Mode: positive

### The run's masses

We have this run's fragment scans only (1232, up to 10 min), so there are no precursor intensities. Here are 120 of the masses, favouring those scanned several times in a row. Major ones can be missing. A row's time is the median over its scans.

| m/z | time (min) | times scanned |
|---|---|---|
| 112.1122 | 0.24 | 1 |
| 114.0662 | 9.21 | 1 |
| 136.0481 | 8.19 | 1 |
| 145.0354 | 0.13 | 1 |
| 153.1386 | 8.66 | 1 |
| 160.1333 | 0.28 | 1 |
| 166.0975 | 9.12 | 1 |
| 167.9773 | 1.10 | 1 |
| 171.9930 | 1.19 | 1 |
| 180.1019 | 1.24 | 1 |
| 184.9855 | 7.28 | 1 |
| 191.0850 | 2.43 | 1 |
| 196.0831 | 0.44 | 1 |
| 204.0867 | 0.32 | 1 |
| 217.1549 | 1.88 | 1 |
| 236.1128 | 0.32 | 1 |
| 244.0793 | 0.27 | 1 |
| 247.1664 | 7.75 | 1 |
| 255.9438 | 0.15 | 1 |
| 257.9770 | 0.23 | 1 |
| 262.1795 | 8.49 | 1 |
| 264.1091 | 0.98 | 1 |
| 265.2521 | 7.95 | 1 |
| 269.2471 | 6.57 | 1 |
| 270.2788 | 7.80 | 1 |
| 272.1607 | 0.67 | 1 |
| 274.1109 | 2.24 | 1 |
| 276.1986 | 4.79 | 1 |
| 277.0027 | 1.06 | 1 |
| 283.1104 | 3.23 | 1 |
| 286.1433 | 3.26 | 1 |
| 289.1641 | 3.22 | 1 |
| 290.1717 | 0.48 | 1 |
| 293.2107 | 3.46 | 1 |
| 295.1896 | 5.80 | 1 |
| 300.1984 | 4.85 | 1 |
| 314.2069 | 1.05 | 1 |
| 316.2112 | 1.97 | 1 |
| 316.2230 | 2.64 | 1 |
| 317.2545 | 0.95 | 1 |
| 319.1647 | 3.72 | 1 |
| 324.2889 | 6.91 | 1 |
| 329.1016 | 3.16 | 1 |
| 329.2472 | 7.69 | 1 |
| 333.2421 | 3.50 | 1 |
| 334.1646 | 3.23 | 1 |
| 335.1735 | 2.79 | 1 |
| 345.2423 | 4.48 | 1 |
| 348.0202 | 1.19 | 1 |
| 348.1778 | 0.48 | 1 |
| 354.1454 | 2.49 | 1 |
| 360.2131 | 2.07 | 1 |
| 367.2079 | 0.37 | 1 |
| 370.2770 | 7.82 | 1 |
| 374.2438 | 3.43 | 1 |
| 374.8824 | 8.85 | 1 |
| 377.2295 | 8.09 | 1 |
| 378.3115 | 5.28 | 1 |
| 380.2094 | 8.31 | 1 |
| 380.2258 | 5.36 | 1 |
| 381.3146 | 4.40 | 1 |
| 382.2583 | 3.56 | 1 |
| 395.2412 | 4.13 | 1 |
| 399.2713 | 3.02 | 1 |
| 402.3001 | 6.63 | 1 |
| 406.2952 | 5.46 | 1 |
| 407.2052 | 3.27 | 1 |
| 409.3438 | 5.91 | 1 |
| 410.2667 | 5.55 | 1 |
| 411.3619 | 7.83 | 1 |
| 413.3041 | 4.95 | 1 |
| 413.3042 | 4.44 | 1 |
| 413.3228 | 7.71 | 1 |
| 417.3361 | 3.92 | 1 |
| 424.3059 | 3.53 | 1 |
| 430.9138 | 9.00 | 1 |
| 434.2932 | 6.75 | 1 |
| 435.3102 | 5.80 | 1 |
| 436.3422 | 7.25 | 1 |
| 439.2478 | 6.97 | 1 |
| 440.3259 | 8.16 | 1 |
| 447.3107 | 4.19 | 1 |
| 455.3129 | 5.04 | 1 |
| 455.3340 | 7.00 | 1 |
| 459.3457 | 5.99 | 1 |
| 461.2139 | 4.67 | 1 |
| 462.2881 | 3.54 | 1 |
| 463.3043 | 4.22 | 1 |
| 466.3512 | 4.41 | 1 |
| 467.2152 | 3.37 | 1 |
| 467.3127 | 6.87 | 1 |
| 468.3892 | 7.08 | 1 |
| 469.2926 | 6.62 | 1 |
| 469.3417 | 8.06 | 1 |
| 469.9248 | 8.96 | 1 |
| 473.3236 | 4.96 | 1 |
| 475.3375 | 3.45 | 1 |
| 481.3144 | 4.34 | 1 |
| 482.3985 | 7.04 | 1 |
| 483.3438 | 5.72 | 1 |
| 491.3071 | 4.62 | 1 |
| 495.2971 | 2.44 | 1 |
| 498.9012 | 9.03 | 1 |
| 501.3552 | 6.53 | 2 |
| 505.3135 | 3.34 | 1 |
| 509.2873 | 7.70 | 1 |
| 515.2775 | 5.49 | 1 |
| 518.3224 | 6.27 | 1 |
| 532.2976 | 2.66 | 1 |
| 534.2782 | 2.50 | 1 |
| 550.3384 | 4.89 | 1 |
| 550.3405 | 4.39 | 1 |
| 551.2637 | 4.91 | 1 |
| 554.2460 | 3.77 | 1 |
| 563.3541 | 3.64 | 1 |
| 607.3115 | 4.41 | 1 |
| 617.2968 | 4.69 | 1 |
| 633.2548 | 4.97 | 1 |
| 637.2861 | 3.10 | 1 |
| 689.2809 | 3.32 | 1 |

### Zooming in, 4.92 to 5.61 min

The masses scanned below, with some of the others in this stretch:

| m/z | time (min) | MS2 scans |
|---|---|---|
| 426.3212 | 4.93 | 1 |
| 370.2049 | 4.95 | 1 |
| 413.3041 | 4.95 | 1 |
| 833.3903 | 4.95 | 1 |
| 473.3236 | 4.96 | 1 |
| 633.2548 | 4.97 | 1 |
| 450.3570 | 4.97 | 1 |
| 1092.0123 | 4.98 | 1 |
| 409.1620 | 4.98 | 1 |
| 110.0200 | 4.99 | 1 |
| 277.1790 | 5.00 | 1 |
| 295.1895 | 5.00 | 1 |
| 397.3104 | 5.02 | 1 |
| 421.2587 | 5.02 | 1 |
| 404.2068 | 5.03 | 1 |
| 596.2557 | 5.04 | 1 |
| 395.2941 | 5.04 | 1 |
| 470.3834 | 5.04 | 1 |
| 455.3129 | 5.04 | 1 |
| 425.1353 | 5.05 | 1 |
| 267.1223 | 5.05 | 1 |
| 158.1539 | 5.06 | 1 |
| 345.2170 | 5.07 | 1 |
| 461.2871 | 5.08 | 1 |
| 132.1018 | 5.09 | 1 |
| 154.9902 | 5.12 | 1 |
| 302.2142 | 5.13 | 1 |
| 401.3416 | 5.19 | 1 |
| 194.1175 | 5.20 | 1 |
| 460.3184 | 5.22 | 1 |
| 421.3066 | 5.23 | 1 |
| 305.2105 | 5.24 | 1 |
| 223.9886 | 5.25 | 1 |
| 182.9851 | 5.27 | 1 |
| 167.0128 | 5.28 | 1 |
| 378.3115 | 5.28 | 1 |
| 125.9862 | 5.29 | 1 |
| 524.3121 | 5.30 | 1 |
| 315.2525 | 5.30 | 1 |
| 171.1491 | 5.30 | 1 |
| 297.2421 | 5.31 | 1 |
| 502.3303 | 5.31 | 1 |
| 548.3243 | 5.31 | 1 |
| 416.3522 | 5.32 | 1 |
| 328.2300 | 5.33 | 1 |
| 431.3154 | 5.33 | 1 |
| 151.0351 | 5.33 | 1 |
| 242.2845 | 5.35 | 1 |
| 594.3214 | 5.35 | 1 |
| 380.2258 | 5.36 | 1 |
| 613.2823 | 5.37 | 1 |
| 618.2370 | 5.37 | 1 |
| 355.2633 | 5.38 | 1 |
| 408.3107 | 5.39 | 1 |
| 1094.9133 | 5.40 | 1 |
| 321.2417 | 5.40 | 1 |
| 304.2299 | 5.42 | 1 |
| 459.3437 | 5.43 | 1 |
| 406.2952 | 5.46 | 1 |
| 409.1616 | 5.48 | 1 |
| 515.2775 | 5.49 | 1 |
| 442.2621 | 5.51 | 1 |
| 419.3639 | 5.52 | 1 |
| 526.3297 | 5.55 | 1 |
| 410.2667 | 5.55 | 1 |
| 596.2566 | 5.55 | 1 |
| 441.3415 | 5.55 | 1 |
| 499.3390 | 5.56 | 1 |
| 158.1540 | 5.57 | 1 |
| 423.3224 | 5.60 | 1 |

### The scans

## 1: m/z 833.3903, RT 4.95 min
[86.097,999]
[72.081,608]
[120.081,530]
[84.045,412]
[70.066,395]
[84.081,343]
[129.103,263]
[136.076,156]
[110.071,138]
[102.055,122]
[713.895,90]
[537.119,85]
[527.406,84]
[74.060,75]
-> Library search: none. No confident formula. Low-mass fragments fit 136.076 C8H10NO+, 129.103 C6H13N2O+, 120.081 C8H10N+, 110.071 C5H8N3+, 102.055 C4H8NO2+, 86.097 C5H12N+, 84.081 C5H10N+, 84.045 C4H6NO+, 74.060 C3H8NO+, 72.081 C4H10N+, 70.066 C4H8N+.

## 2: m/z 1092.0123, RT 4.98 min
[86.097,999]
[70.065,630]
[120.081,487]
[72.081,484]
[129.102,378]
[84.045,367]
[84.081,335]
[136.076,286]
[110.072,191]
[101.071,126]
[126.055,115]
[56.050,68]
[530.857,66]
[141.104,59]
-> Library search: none. No confident formula. Low-mass fragments fit 136.076 C8H10NO+, 129.102 C6H13N2O+, 126.055 C6H8NO2+, 120.081 C8H10N+, 110.072 C5H8N3+, 101.071 C4H9N2O+, 86.097 C5H12N+, 84.081 C5H10N+, 84.045 C4H6NO+, 72.081 C4H10N+, 70.065 C4H8N+, 56.050 C3H6N+.

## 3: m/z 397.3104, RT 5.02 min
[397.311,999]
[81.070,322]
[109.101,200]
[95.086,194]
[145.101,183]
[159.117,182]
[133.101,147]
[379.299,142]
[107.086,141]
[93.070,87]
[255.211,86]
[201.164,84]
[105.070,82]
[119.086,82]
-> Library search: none. No confident formula. Low-mass fragments fit 159.117 C12H15+, 145.101 C11H13+, 133.101 C10H13+, 119.086 C9H11+, 109.101 C8H13+, 107.086 C8H11+, 105.070 C8H9+, 95.086 C7H11+, 93.070 C7H9+, 81.070 C6H9+.

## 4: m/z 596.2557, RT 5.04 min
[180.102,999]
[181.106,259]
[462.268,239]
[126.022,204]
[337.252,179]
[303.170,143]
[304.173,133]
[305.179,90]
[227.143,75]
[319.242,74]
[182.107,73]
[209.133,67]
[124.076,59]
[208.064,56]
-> Ion formula probably C26H46NO10S2+.
Annotated peaks:
124.076 = C7H10NO+
126.022 = C2H8NO3S+
180.102 = C10H14NO2+
208.064 = C7H14NO4S+
209.133 = C16H17+
227.143 = C16H19O+
304.173 = C18H26NOS+
305.179 = C15H29O4S+
319.242 = C24H31+
337.252 = C24H33O+
462.268 = C22H40NO9+

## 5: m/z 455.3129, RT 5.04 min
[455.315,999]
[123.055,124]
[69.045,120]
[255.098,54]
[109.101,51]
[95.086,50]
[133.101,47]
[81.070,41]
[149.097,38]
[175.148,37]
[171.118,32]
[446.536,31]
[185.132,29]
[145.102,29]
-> Ion formula probably C27H44NaO4+.
Structure candidates for C27H44O4 [M+Na]+, most likely first:
Calcitetrol, C=C1C(=CC=C2CCCC3(C)C2CCC3C(C)CCC(O)C(C)(C)O)CC(O)CC1O: 0.07
1alpha,23S,25-trihydroxycholecalciferol, C=C1C(=CC=C2CCCC3(C)C2CCC3C(C)CC(O)CC(C)(C)O)CC(O)CC1O: 0.04
something else: 0.89
Annotated peaks:
81.070 = C6H9+
95.086 = C7H11+
109.101 = C8H13+
133.101 = C10H13+
145.102 = C11H13+
149.097 = C10H13O+
171.118 = C13H15+
175.148 = C13H19+
185.132 = C14H17+
455.315 = precursor

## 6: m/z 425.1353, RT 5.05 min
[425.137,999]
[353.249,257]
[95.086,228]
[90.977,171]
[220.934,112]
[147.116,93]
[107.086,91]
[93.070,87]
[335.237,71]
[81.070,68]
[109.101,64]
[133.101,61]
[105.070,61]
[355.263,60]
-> Likely formula C22H26O6 ([M+K]+, ion C22H26KO6+). Another ion of the same compound would help confirm this.
Annotated peaks:
81.070 = C6H9+
93.070 = C7H9+
95.086 = C7H11+
105.070 = C8H9+
107.086 = C8H11+
109.101 = C8H13+
133.101 = C10H13+
147.116 = C11H15+
425.137 = precursor

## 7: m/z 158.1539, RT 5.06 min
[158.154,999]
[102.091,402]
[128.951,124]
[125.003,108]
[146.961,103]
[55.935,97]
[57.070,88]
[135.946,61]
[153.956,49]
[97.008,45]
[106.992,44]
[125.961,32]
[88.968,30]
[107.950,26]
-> Likely formula C9H19NO ([M+H]+, ion C9H20NO+).

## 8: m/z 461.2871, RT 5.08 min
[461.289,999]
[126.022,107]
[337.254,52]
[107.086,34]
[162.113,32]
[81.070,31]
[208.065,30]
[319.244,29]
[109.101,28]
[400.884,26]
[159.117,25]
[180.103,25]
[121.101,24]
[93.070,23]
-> Ion formula C25H42NaO6+; adduct and structure open. Another ion of the same compound would help confirm this.

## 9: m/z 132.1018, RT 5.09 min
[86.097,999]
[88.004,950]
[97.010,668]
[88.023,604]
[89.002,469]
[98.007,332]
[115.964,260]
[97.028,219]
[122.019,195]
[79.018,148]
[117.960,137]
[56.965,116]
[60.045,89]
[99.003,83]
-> Likely formula C6H13NO2 ([M+H]+, ion C6H14NO2+). Some main peaks are unassigned, so the spectrum may be mixed.

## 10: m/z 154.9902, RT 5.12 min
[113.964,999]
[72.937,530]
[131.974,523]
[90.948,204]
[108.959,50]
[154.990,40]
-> Likely inorganic or metal-containing ion.

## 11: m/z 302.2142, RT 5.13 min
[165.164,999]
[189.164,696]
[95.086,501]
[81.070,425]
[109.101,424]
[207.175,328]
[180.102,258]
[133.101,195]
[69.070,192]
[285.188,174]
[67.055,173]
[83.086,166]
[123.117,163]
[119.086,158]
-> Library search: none. Ranked ion formulas (unconfirmed): C16H32NO2S+ 0.68. Under C16H32NO2S+: peaks explained: 285.188 C16H29O2S+, 207.175 C14H23O+, 189.164 C14H21+, 165.164 C12H21+, 133.101 C10H13+, 123.117 C9H15+, 119.086 C9H11+, 109.101 C8H13+, 95.086 C7H11+, 83.086 C6H11+, 81.070 C6H9+, 69.070 C5H9+, 67.055 C5H7+. Precursor loses NH3 to 285.188.

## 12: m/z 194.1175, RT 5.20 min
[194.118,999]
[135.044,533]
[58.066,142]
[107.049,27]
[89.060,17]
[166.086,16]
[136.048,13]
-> Tentatively (4-carboxyphenyl)methyl-trimethylazanium, C[N+](C)(C)Cc1ccc(C(=O)O)cc1 (C11H16NO2, [M]+).
Structure candidates for C11H16NO2 [M]+, most likely first:
(4-carboxyphenyl)methyl-trimethylazanium, C[N+](C)(C)Cc1ccc(C(=O)O)cc1: 0.58
(3-carboxyphenyl)methyl-trimethylazanium, C[N+](C)(C)Cc1cccc(C(=O)O)c1: 0.06
something else: 0.36
Annotated peaks:
58.066 = C3H8N+
107.049 = C7H7O+ (loss of C4H9NO)
135.044 = C8H7O2+ (loss of C3H9N)
194.118 = precursor

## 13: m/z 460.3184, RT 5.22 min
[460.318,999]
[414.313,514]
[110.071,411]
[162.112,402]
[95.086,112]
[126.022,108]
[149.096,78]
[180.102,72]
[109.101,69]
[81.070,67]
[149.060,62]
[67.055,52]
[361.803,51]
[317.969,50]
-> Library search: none. Ranked ion formulas (unconfirmed): C26H42N3O4+ 0.28. Precursor loses CH2O2 to 414.313. Low-mass fragments fit 110.071 C5H8N3+, 109.101 C8H13+, 95.086 C7H11+, 81.070 C6H9+, 67.055 C5H7+.

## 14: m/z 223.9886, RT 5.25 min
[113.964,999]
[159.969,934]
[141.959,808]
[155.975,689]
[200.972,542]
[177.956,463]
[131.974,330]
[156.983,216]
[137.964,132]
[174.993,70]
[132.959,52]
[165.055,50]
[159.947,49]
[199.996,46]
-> Likely inorganic or metal-containing ion.

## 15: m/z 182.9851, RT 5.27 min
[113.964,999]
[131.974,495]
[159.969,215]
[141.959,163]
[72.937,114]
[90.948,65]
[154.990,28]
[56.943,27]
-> Likely inorganic or metal-containing ion.

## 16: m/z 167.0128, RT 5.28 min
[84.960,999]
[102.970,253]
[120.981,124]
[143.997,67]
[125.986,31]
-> Likely inorganic or metal-containing ion.

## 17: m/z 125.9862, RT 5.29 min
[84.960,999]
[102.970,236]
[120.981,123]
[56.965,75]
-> Likely calcium adduct ion: CaC3H4NO2+.

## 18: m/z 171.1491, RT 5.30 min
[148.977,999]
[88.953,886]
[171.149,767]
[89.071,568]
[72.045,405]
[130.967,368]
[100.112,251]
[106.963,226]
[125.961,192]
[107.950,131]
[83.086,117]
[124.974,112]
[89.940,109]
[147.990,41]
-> Likely formula C9H18N2O ([M+H]+, ion C9H19N2O+). Some main peaks are unassigned, so the spectrum may be mixed.

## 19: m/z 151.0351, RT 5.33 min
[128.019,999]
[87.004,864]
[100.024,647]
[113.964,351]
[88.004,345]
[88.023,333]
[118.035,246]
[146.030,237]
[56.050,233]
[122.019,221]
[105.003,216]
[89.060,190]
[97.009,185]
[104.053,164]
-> Likely magnesium adduct ion: MgC5H7N2O2+.

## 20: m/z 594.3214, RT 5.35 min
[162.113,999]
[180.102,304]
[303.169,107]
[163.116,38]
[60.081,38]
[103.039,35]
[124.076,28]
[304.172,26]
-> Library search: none. Ranked ion formulas (unconfirmed): C30H48N3O7S+ 0.11. Low-mass fragments fit 162.113 C7H16NO3+.

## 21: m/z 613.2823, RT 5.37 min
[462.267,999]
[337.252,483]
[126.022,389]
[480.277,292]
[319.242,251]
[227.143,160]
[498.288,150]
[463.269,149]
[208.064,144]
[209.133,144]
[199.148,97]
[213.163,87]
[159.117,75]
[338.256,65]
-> Ion formula C26H49N2O10S2+; adduct and structure open. Likely class: Steroids and steroid derivatives.
Annotated peaks:
126.022 = C2H8NO3S+
159.117 = C12H15+
199.148 = C15H19+
208.064 = C7H14NO4S+
213.163 = C16H21+
227.143 = C16H19O+

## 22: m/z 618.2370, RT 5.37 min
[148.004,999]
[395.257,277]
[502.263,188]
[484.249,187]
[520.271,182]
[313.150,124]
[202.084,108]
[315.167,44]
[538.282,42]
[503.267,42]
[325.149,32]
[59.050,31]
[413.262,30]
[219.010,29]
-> Tentatively 3-Sulfocholyltaurine, CC(CCC(=O)NCCS(=O)(=O)O)C1CCC2C3C(O)CC4CC(OS(=O)(=O)O)CCC4(C)C3CC(O)C12C or a related isomer (C26H45NO10S2, [M+Na]+). Likely class: Steroids and steroid derivatives.
Structure candidates for C26H45NO10S2 [M+Na]+, most likely first:
3-Sulfocholyltaurine, CC(CCC(=O)NCCS(=O)(=O)O)C1CCC2C3C(O)CC4CC(OS(=O)(=O)O)CCC4(C)C3CC(O)C12C: 0.14
CC(CCC(=O)NCCS(=O)(=O)O)C1CCC2C3C(OS(=O)(=O)O)CC4CC(O)CCC4(C)C3CC(O)C12C: 0.09
CC(CCC(=O)NCCS(=O)(=O)O)C1CCC2C3C(OS(=O)(=O)O)C(O)C4CC(O)CCC4(C)C3CCC12C: 0.07
something else: 0.70
Annotated peaks:
202.084 = C10H13NNaO2+
520.271 = C26H43NNaO6S+ (loss of H2O4S)
538.282 = C26H45NNaO7S+ (loss of SO3)

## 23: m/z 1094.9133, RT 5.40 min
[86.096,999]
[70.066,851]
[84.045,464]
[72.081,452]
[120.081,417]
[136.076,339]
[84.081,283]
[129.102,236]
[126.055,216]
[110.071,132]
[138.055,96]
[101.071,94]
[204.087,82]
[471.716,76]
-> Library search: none. No confident formula. Low-mass fragments fit 138.055 C7H8NO2+, 136.076 C8H10NO+, 129.102 C6H13N2O+, 126.055 C6H8NO2+, 120.081 C8H10N+, 110.071 C5H8N3+, 101.071 C4H9N2O+, 86.096 C5H12N+, 84.081 C5H10N+, 84.045 C4H6NO+, 72.081 C4H10N+, 70.066 C4H8N+.

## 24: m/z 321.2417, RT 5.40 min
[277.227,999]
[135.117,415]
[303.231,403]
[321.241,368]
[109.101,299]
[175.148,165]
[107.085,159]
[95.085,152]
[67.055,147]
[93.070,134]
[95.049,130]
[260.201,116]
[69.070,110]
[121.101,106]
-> Ion formula C20H33O3+; adduct and structure open.
Annotated peaks:
67.055 = C5H7+
69.070 = C5H9+
93.070 = C7H9+
95.049 = C6H7O+
95.085 = C7H11+
107.085 = C8H11+
109.101 = C8H13+
121.101 = C9H13+
135.117 = C10H15+
175.148 = C13H19+
303.231 = C20H31O2+ (loss of H2O)
321.241 = precursor

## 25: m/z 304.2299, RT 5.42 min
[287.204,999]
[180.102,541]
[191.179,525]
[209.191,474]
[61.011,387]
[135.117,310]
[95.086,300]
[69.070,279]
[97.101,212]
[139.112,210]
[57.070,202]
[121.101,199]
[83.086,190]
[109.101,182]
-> Ion formula probably C16H34NO2S+. This scan alone may not settle the call.
Annotated peaks:
57.070 = C4H9+
61.011 = C2H5S+
69.070 = C5H9+
83.086 = C6H11+
95.086 = C7H11+
97.101 = C7H13+
109.101 = C8H13+
121.101 = C9H13+
135.117 = C10H15+
139.112 = C9H15O+
191.179 = C14H23+
209.191 = C14H25O+
287.204 = C16H31O2S+ (loss of NH3)

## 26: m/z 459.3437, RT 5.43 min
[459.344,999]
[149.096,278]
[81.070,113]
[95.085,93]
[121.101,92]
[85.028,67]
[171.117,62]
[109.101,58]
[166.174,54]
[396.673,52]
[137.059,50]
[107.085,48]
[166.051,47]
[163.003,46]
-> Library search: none. Ranked ion formulas (unconfirmed): C24H47N2O6+ 0.23. Low-mass fragments fit 171.117 C13H15+, 149.096 C10H13O+, 121.101 C9H13+, 109.101 C8H13+, 107.085 C8H11+, 95.085 C7H11+, 85.028 C4H5O2+, 81.070 C6H9+.

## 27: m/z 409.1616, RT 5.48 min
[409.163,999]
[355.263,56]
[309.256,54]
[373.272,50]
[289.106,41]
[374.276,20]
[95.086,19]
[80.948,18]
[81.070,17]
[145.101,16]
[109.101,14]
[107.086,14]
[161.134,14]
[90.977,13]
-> Ion formula C22H26NaO6+; adduct and structure open. Another ion of the same compound would help confirm this.

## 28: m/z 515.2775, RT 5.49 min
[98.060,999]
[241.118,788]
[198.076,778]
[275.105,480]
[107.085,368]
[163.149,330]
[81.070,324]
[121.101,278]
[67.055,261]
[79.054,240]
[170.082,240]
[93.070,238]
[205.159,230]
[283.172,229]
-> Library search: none. No confident formula. Low-mass fragments fit 170.082 C8H12NO3+, 163.149 C12H19+, 121.101 C9H13+, 107.085 C8H11+, 98.060 C5H8NO+, 93.070 C7H9+, 81.070 C6H9+, 79.054 C6H7+, 67.055 C5H7+.

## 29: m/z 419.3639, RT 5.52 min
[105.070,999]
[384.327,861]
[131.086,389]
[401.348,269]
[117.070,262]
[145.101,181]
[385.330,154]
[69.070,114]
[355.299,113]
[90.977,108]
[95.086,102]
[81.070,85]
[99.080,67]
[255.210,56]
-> Likely formula C26H46N2O2 ([M+H]+, ion C26H47N2O2+).
Annotated peaks:
69.070 = C5H9+
81.070 = C6H9+
95.086 = C7H11+
99.080 = C6H11O+
105.070 = C8H9+
117.070 = C9H9+
131.086 = C10H11+
145.101 = C11H13+
355.299 = C25H39O+
384.327 = C26H42NO+ (loss of H2O + NH3)

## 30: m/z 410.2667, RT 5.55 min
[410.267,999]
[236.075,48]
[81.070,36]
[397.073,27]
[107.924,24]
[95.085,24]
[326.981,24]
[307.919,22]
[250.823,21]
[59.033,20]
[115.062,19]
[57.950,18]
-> Ion formula C24H37NNaO3+; adduct and structure open. Another ion of the same compound would help confirm this.

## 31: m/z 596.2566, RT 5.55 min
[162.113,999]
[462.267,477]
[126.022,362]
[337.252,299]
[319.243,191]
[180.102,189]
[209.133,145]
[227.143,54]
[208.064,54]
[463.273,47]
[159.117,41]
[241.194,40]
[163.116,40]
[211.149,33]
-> Likely formula C26H45NO10S2 ([M+H]+, ion C26H46NO10S2+). Likely class: Steroids and steroid derivatives.
Structure candidates for C26H45NO10S2 [M+H]+, most likely first:
3-Sulfocholyltaurine, CC(CCC(=O)NCCS(=O)(=O)O)C1CCC2C3C(O)CC4CC(OS(=O)(=O)O)CCC4(C)C3CC(O)C12C: 0.27
CC(CCC(=O)NCCS(=O)(=O)O)C1CCC2C3C(OS(=O)(=O)O)CC4CC(O)CCC4(C)C3CC(O)C12C: 0.03
something else: 0.70
Annotated peaks:
126.022 = C2H8NO3S+
159.117 = C12H15+
162.113 = C7H16NO3+
180.102 = C10H14NO2+
208.064 = C7H14NO4S+
209.133 = C16H17+
227.143 = C16H19O+
319.243 = C24H31+
337.252 = C24H33O+

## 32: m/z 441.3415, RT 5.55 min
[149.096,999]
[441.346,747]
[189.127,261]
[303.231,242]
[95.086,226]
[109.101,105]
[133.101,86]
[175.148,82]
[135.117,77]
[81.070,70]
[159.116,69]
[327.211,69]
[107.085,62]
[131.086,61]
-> Ion formula probably C25H46NO5+. The selected precursor is its M+1 isotope peak.

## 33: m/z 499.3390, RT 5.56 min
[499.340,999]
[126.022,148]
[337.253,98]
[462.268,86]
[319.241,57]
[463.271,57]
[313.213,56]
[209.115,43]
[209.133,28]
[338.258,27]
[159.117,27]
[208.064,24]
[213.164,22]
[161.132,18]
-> Ion formula probably C29H48NaO5+.

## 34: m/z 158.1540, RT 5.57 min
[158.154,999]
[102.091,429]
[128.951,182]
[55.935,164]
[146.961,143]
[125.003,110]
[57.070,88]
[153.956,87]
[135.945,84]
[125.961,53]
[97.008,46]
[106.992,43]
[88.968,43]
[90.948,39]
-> Likely formula C9H19NO ([M+H]+, ion C9H20NO+).

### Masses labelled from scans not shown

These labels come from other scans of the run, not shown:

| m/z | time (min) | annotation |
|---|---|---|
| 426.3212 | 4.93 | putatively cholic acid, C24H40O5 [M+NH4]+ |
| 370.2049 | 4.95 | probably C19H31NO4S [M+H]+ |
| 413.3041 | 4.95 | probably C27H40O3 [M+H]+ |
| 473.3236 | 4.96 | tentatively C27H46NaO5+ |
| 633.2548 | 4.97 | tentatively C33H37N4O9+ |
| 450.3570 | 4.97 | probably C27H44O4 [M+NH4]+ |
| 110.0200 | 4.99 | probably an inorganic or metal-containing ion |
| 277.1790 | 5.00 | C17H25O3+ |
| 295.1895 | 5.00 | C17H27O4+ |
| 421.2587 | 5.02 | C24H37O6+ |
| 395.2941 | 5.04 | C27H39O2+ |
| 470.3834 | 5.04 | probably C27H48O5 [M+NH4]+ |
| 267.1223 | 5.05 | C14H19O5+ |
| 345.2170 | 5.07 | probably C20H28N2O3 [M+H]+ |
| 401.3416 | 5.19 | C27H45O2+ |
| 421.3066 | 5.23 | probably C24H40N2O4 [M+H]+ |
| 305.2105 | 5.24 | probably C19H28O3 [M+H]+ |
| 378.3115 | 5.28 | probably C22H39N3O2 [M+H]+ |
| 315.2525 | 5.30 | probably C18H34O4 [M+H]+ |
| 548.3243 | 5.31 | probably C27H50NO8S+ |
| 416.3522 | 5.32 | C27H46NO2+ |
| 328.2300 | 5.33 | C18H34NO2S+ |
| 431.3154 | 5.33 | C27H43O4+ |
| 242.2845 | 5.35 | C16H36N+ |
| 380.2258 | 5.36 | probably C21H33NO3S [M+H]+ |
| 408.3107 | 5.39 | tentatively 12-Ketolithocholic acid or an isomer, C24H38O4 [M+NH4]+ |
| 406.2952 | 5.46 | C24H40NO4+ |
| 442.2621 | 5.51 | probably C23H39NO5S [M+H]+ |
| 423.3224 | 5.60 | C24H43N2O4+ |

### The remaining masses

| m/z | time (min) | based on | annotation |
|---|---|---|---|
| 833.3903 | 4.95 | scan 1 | not assigned |
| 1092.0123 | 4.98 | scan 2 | not assigned |
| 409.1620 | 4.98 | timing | probably [M+Na]+ of the molecule that gives 425.1353 (C22H26O6) |
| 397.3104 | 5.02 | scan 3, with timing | probably [M+H-2H2O]+ of the molecule that gives 450.3570 (C27H44O4) |
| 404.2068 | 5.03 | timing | probably [M+NH4]+ of the molecule that gives 425.1353 (C22H26O6) |
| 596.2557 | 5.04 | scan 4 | tentatively C26H46NO10S2+ |
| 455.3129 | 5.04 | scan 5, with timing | probably [M+Na]+ of the molecule that gives 450.3570 (C27H44O4) |
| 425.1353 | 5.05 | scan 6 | probably C22H26O6 [M+K]+ |
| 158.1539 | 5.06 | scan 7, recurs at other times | probably C9H19NO [M+H]+ (perhaps background, or a peak's tail) |
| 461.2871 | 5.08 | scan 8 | probably C25H42NaO6+ |
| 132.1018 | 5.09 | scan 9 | probably C6H13NO2 [M+H]+ (the spectrum may be mixed) |
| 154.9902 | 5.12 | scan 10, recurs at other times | probably an inorganic or metal-containing ion (perhaps background, or a peak's tail) |
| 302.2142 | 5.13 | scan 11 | not assigned |
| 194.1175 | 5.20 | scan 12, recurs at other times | tentatively (4-carboxyphenyl)methyl-trimethylazanium, C11H16NO2 [M]+, usually a lab contaminant (perhaps background, or a peak's tail) |
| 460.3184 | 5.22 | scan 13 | not assigned |
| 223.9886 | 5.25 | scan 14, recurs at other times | probably an inorganic or metal-containing ion (perhaps background, or a peak's tail) |
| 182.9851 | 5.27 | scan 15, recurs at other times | probably an inorganic or metal-containing ion (perhaps background, or a peak's tail) |
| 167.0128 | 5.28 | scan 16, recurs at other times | probably an inorganic or metal-containing ion (perhaps background, or a peak's tail) |
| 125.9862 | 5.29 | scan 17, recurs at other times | probably a calcium adduct ion (perhaps background, or a peak's tail) |
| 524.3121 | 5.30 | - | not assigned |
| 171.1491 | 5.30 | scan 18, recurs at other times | probably C9H18N2O [M+H]+ (the spectrum may be mixed) (perhaps background, or a peak's tail) |
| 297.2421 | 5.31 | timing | probably [M+H-H2O]+ of the molecule that gives 315.2525 (C18H34O4) |
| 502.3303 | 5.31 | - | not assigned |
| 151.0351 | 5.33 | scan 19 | probably a magnesium adduct ion |
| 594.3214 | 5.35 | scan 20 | not assigned |
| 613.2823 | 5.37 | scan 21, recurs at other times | C26H49N2O10S2+ (perhaps background, or a peak's tail) |
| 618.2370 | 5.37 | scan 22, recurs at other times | tentatively 3-Sulfocholyltaurine or an isomer, C26H45NO10S2 [M+Na]+ (perhaps background, or a peak's tail) |
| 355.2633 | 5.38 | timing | probably [M+H-2H2O]+ of the molecule that gives 408.3107 (tentatively 12-Ketolithocholic acid or an isomer) |
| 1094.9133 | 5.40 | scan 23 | not assigned |
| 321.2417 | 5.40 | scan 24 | C20H33O3+ |
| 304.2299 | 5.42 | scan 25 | tentatively C16H34NO2S+ |
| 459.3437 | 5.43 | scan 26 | not assigned |
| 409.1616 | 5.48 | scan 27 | probably C22H26NaO6+ |
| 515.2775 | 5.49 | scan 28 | not assigned |
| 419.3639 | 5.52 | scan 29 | probably C26H46N2O2 [M+H]+ |
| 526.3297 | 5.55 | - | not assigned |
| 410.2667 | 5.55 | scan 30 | probably C24H37NNaO3+ |
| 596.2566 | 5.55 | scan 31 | probably C26H45NO10S2 [M+H]+ |
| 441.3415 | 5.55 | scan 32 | perhaps an isotope peak of C25H46NO5+ |
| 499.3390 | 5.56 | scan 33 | tentatively C29H48NaO5+ |
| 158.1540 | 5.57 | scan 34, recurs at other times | probably C9H19NO [M+H]+ (perhaps background, or a peak's tail) |

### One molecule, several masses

- At 4.97 min, 3 masses probably come from one molecule, C27H44O4: 450.3570 [M+NH4]+, 455.3129 [M+Na]+ and 397.3104 [M+H-2H2O]+.
- At 5.05 min, 3 masses probably come from one molecule, C22H26O6: 425.1353 [M+K]+, 409.1620 [M+Na]+ and 404.2068 [M+NH4]+.
- At 5.30 min, 2 masses probably come from one molecule, C18H34O4: 315.2525 [M+H]+ and 297.2421 [M+H-H2O]+.
- At 5.39 min, 2 masses probably come from one molecule, tentatively 12-Ketolithocholic acid or an isomer (C24H38O4): 408.3107 [M+NH4]+ and 355.2633 [M+H-2H2O]+.